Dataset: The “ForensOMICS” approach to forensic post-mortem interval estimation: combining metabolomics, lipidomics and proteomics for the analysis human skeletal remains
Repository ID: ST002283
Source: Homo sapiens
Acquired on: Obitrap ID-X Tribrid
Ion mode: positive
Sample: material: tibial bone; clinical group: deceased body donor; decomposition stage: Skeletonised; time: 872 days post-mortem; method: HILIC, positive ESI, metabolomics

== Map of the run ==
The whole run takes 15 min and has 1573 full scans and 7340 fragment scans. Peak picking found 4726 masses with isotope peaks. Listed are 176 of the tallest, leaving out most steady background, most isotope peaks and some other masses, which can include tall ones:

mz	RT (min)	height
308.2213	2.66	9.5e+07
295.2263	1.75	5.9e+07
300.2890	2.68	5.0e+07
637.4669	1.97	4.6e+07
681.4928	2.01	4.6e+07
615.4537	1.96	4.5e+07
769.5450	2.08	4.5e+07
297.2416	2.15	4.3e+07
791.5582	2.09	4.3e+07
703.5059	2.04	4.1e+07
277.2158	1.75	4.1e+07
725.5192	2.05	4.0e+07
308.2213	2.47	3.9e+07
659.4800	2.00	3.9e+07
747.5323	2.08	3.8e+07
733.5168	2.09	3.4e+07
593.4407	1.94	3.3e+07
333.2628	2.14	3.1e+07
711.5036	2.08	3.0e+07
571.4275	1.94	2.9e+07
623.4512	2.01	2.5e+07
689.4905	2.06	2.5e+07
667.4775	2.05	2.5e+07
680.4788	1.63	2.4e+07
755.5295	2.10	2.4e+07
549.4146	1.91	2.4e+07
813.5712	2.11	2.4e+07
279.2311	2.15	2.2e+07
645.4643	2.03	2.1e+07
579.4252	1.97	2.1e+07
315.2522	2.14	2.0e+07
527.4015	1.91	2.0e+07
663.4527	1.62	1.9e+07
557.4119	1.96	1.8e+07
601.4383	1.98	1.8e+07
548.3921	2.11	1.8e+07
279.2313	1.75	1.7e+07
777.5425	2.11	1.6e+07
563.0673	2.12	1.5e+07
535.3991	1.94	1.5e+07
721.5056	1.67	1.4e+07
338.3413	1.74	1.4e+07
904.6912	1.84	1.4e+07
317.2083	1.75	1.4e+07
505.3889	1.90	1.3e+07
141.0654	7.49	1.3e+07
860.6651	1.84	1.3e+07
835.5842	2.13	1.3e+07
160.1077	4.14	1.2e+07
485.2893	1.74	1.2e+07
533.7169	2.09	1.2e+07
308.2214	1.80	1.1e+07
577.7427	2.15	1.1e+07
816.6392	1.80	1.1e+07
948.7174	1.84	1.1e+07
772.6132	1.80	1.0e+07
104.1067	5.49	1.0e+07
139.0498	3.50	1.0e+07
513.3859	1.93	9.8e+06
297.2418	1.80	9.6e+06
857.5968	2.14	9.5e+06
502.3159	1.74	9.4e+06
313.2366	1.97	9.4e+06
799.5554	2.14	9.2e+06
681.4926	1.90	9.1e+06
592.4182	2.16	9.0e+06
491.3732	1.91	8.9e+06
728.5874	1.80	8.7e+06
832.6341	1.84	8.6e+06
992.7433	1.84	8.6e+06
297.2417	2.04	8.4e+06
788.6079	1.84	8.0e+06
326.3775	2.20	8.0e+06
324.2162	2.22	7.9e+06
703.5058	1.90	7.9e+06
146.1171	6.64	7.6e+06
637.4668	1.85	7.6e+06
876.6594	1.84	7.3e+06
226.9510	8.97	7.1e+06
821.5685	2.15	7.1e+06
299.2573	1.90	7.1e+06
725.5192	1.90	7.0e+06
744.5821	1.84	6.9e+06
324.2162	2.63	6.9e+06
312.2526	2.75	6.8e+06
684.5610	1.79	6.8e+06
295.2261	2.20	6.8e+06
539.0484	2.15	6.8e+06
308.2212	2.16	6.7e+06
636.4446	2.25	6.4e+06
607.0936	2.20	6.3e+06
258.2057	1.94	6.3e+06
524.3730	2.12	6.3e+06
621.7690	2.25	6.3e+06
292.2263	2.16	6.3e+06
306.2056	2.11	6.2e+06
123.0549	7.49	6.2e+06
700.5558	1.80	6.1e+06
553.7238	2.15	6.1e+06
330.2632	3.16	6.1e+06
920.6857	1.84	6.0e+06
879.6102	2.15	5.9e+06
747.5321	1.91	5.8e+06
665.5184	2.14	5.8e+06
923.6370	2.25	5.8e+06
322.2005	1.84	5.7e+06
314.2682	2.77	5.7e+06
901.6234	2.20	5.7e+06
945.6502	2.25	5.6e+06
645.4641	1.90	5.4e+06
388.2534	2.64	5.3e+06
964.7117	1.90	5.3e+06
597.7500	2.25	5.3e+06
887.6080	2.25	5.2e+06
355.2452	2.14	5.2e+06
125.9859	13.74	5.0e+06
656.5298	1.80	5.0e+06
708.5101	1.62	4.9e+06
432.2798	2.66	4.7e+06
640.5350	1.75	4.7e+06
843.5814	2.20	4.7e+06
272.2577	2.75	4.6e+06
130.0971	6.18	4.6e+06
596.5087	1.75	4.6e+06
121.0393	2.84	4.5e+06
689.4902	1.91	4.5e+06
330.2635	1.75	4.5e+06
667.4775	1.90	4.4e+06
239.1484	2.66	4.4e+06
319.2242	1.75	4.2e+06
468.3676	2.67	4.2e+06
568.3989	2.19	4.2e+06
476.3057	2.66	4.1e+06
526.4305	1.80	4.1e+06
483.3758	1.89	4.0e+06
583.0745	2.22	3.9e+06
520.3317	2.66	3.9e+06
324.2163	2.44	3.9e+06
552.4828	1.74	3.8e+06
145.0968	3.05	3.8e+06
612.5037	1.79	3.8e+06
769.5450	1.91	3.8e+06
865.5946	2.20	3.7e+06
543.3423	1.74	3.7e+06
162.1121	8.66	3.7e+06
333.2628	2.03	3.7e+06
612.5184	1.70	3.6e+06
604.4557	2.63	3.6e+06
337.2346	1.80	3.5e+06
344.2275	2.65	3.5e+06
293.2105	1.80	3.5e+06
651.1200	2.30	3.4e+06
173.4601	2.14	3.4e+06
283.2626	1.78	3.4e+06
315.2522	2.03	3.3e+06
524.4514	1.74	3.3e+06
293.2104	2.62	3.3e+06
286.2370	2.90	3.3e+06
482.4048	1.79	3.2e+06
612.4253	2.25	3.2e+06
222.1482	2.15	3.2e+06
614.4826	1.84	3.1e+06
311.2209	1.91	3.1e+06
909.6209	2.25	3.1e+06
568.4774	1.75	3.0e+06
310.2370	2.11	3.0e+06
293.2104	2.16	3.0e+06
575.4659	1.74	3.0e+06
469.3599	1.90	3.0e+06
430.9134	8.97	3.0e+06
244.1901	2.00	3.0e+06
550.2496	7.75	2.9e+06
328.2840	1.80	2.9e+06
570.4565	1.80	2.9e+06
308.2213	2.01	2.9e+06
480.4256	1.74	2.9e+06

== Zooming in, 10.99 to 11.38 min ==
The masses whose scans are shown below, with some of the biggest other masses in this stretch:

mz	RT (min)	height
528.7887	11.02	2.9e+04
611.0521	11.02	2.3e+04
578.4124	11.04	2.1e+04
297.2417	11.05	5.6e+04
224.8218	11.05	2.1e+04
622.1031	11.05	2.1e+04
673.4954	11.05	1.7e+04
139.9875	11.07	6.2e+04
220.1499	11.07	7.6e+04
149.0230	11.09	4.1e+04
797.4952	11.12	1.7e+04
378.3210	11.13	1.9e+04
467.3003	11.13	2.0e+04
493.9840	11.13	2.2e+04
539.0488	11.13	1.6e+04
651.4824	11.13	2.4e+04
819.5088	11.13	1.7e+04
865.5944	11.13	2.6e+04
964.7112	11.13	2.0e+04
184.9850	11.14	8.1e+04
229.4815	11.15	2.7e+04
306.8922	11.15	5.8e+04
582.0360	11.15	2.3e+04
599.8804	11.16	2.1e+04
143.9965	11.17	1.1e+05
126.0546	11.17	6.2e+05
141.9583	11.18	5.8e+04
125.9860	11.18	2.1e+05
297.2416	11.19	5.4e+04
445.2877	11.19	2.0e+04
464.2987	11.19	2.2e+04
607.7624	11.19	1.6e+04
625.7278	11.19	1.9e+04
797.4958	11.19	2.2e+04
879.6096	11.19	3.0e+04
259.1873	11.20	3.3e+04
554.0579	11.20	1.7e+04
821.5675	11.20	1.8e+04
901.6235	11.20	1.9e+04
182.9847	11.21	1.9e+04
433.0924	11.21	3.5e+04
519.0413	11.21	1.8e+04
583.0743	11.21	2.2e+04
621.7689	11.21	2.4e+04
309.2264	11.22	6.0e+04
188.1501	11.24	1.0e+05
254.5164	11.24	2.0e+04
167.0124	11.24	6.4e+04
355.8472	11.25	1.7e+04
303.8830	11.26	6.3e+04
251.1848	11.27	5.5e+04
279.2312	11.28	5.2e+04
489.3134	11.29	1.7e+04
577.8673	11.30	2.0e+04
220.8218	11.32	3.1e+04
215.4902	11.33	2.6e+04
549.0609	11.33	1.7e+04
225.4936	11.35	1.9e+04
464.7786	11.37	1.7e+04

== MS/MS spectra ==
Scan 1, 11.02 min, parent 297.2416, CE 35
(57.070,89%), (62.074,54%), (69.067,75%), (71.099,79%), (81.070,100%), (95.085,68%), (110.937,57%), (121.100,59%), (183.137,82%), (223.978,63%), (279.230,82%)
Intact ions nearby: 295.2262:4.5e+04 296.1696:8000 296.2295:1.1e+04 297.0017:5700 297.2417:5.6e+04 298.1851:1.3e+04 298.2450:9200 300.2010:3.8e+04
Composition C18H33O3+; not identified further. (p = 1.00).
Peak assignments:
  m/z 57.070 C4H9+
  m/z 81.070 C6H9+
  m/z 95.085 C7H11+
  m/z 121.100 C9H13+ loss of C9H20O3
  m/z 183.137 C11H19O2+ loss of C7H14O
  m/z 279.230 C18H31O2+ loss of H2O

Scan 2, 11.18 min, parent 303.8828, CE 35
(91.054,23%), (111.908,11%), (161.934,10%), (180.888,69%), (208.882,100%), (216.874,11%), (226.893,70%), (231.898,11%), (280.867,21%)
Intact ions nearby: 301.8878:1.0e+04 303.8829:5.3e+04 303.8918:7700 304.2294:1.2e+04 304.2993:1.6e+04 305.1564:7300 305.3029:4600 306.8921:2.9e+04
Likely inorganic or metal-containing ion. (p = 0.80)

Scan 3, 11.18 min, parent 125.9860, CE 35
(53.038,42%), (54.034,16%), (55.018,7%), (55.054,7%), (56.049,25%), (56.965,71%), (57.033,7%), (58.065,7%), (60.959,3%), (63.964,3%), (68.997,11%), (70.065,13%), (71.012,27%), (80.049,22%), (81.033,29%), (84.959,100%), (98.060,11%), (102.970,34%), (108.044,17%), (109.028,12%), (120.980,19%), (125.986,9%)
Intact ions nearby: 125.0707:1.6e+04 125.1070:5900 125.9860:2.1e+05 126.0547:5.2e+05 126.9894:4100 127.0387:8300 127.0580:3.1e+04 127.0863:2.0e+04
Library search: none. No formula scored well. The spectrum may be mixed.

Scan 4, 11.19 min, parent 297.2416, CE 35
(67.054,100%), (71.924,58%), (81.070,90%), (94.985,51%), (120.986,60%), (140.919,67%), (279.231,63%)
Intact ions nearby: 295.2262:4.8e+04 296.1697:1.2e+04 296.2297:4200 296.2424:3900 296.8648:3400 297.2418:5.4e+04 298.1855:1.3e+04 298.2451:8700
Tentatively the lipid FA 18:2;O (C18H32O3, [M+H]+). (p = 0.52).
Peak assignments:
  m/z 67.054 C5H7+
  m/z 81.070 C6H9+
  m/z 279.231 C18H31O2+ loss of H2O

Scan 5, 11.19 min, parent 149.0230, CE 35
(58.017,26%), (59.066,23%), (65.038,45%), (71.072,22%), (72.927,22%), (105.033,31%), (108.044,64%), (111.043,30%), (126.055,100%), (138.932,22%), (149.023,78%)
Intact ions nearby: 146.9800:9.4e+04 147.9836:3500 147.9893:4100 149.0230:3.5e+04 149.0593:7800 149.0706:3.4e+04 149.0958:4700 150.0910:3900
Tentative composition C8H5O3+. Much of the strong signal is not assigned to this ion. The spectrum may be mixed.

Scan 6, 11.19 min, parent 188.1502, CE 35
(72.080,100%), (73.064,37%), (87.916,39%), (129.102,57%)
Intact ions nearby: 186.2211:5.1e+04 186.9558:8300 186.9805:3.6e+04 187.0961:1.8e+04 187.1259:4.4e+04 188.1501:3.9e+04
Tentative composition C7H18N5O+. (p = 0.62).
Chance of each structure for C7H17N5O [M+H]+:
  N=C(N)NCCCCNC(=O)CN (in silico), p=0.07
  2-[1-(1,4,5-oxadiazepan-4-yl)ethyl]guanidine, CC(N=C(N)N)N1CCOCCN1, p=0.03
  none of these, p=0.90
Peak assignments:
  m/z 72.080 C4H10N+ loss of C3H8N4O
  m/z 73.064 C4H9O+ loss of C3H9N5
  m/z 129.102 C6H13N2O+ loss of CH5N3

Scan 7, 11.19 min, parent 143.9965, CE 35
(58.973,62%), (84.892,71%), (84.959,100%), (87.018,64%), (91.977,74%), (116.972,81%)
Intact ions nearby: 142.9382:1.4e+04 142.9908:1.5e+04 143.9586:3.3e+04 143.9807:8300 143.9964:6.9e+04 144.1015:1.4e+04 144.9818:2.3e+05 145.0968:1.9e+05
Likely inorganic or metal-containing ion. (p = 0.65)

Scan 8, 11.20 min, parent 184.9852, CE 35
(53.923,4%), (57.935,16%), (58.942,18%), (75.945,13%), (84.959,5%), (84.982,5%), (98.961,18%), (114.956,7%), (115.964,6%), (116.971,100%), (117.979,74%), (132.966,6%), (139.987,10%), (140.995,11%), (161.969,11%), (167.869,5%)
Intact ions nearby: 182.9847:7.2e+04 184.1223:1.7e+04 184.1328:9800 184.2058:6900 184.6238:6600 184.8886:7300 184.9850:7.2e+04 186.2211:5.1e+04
Likely inorganic or metal-containing ion. (p = 0.80)

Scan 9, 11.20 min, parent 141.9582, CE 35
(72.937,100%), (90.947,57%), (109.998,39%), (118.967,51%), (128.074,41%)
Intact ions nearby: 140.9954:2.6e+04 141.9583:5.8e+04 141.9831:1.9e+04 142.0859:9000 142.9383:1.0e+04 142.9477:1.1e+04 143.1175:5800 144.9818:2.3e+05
Likely inorganic or metal-containing ion. (p = 0.65)

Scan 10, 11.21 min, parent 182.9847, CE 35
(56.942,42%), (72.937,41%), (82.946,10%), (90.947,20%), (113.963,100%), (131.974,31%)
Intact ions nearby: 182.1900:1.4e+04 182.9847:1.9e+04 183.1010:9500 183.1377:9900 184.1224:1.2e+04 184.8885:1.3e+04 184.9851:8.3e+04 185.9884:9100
Likely inorganic or metal-containing ion. (p = 0.80) The spectrum may be mixed.

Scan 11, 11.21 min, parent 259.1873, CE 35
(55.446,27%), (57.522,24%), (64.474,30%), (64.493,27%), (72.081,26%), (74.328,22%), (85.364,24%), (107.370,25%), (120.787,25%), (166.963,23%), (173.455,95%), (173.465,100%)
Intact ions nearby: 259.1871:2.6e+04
Composition C10H23N6O2+; not identified further. A better scan would help confirm this. Much of the strong signal is not assigned to this ion.

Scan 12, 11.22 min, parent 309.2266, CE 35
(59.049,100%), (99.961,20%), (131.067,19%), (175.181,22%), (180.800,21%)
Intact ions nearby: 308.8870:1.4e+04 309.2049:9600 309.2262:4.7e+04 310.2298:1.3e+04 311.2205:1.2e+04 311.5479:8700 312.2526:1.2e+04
[M+H]+ of C15H32O6, probably PPG (5), CC(O)COC(C)COC(C)COC(C)COC(C)CO. (p = 0.76). Class: Organooxygen compounds. A better scan would help confirm this.
Chance of each structure for C15H32O6 [M+H]+:
  PPG (5), CC(O)COC(C)COC(C)COC(C)COC(C)CO, p=0.76
  CC(O)COC(C)COCC(C)OCC(C)OCC(C)O, p=0.04
  none of these, p=0.20
Peak assignments:
  m/z 59.049 C3H7O+

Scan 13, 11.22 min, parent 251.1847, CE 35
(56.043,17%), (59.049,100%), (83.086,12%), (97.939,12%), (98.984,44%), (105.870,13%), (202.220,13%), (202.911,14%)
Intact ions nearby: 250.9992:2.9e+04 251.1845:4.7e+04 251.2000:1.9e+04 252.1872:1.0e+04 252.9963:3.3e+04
Tentative composition C12H27O5+. A better scan would help confirm this. Much of the strong signal is not assigned to this ion. The spectrum may be mixed.

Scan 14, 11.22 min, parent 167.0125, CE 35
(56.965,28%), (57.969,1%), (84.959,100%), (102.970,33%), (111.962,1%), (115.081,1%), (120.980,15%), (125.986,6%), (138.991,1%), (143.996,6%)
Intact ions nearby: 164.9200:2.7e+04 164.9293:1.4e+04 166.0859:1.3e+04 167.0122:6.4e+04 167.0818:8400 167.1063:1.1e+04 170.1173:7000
Likely calcium adduct ion: CaC5H7N2O2+. (p = 0.75)

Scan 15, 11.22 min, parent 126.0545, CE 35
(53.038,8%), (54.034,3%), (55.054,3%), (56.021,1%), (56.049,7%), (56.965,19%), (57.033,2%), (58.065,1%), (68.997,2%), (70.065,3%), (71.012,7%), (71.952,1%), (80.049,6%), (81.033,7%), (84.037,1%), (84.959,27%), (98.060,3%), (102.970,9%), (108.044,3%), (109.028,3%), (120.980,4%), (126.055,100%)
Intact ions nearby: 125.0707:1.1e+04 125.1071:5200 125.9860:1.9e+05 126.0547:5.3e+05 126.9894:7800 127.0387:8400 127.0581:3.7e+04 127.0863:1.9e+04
Likely formula C6H7NO2 ([M+H]+, ion C6H8NO2+).

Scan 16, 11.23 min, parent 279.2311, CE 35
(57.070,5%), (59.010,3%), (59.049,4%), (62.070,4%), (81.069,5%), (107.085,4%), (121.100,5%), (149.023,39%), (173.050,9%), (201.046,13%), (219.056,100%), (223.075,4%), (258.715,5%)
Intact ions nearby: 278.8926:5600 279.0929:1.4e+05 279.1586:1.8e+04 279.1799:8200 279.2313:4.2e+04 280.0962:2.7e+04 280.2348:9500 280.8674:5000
Composition C18H31O2+; not identified further. Another ion of the same compound would help confirm this. The spectrum may be mixed.

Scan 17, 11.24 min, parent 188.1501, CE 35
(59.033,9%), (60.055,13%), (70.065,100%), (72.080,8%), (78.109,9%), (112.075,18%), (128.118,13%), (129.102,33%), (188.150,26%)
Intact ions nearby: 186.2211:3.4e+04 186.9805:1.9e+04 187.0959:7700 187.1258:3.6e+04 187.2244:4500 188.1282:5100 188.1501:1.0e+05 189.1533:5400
Tentatively 2-amino-5-(diaminomethylideneamino)-N-methylpentanamide, CNC(=O)C(N)CCCN=C(N)N (C7H17N5O, [M+H]+). (p = 0.62). Class: Carboxylic acids and derivatives.
Chance of each structure for C7H17N5O [M+H]+:
  2-amino-5-(diaminomethylideneamino)-N-methylpentanamide, CNC(=O)C(N)CCCN=C(N)N, p=0.62
  none of these, p=0.38
Peak assignments:
  m/z 70.065 C4H8N+ loss of C3H10N4O
  m/z 72.080 C4H10N+ loss of C3H8N4O
  m/z 128.118 C6H14N3+ loss of CH4N2O
  m/z 129.102 C6H13N2O+ loss of CH5N3
  m/z 188.150 precursor

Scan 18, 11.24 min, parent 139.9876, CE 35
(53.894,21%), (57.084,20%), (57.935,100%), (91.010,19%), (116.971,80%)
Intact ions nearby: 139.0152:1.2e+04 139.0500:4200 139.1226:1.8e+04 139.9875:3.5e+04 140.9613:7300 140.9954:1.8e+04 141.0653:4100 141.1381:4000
Likely inorganic or metal-containing ion. (p = 0.65)

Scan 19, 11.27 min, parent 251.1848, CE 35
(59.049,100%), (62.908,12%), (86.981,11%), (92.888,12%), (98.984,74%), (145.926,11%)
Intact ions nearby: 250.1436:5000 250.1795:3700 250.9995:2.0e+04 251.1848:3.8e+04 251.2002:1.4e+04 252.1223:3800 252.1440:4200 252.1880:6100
Tentative composition C12H27O5+. A better scan would help confirm this. Much of the strong signal is not assigned to this ion.

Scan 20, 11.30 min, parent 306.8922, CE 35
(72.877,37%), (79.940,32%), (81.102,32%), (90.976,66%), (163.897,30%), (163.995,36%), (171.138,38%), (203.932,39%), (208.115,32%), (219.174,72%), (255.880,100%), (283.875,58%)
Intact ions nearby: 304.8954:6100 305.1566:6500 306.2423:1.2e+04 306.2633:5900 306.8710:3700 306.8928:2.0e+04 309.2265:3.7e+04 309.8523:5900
Likely inorganic or metal-containing ion. (p = 0.65) The spectrum may be mixed.

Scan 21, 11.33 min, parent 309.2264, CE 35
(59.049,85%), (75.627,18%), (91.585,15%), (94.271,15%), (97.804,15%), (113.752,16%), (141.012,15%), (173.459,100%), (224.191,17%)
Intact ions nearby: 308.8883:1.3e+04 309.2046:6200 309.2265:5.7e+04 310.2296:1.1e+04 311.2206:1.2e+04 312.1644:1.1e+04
Tentatively PPG (5), CC(O)COC(C)COC(C)COC(C)COC(C)CO (C15H32O6, [M+H]+). Much of the strong signal is not assigned to this ion.

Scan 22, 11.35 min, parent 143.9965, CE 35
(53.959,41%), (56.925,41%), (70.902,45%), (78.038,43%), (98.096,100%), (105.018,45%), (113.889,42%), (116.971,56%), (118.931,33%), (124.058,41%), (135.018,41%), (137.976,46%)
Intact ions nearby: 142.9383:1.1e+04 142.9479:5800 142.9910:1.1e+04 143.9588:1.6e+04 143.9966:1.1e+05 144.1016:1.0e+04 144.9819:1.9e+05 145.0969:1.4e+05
Likely inorganic or metal-containing ion. A better scan would help confirm this. (p = 0.78)

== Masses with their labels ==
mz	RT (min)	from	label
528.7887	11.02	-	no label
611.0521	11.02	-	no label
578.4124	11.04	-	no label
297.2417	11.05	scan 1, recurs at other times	C18H33O3+ (perhaps background, or a peak's tail)
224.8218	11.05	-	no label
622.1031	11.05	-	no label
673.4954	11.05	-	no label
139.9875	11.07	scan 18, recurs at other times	probably an inorganic or metal-containing ion (perhaps background, or a peak's tail)
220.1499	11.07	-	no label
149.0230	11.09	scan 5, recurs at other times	tentatively C8H5O3+ (the spectrum may be mixed) (perhaps background, or a peak's tail)
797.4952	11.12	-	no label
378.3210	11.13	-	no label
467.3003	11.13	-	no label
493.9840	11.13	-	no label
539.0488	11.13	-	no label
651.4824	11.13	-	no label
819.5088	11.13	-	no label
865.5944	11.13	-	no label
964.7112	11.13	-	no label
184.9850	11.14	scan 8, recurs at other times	probably an inorganic or metal-containing ion (perhaps background, or a peak's tail)
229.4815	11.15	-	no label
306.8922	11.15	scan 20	probably an inorganic or metal-containing ion
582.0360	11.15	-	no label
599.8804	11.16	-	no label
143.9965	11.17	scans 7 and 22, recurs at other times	probably an inorganic or metal-containing ion (perhaps background, or a peak's tail)
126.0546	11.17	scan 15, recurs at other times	probably C6H7NO2 [M+H]+ (perhaps background, or a peak's tail)
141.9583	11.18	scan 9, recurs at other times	probably an inorganic or metal-containing ion (perhaps background, or a peak's tail)
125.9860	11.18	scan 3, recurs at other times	no label (perhaps background, or a peak's tail)
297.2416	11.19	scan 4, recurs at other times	tentatively FA 18:2;O, C18H32O3 [M+H]+ (perhaps background, or a peak's tail)
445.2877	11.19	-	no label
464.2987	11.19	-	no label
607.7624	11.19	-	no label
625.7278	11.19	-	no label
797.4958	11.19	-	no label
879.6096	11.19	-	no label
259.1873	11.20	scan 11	probably C10H23N6O2+ (the spectrum may be mixed)
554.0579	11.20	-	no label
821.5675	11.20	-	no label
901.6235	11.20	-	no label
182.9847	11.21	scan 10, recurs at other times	probably an inorganic or metal-containing ion (perhaps background, or a peak's tail)
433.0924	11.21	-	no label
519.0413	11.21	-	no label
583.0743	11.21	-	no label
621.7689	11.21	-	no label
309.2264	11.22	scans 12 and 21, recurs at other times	likely PPG (5), C15H32O6 [M+H]+, usually a lab contaminant (perhaps background, or a peak's tail)
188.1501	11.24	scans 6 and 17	tentatively 2-amino-5-(diaminomethylideneamino)-N-methylpentanamide, C7H17N5O [M+H]+
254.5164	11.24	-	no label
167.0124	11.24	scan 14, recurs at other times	probably a calcium adduct ion (perhaps background, or a peak's tail)
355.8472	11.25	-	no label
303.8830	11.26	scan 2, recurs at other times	probably an inorganic or metal-containing ion (perhaps background, or a peak's tail)
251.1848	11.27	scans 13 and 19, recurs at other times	tentatively C12H27O5+ (the spectrum may be mixed) (perhaps background, or a peak's tail)
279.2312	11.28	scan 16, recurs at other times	probably C18H31O2+ (the spectrum may be mixed) (perhaps background, or a peak's tail)
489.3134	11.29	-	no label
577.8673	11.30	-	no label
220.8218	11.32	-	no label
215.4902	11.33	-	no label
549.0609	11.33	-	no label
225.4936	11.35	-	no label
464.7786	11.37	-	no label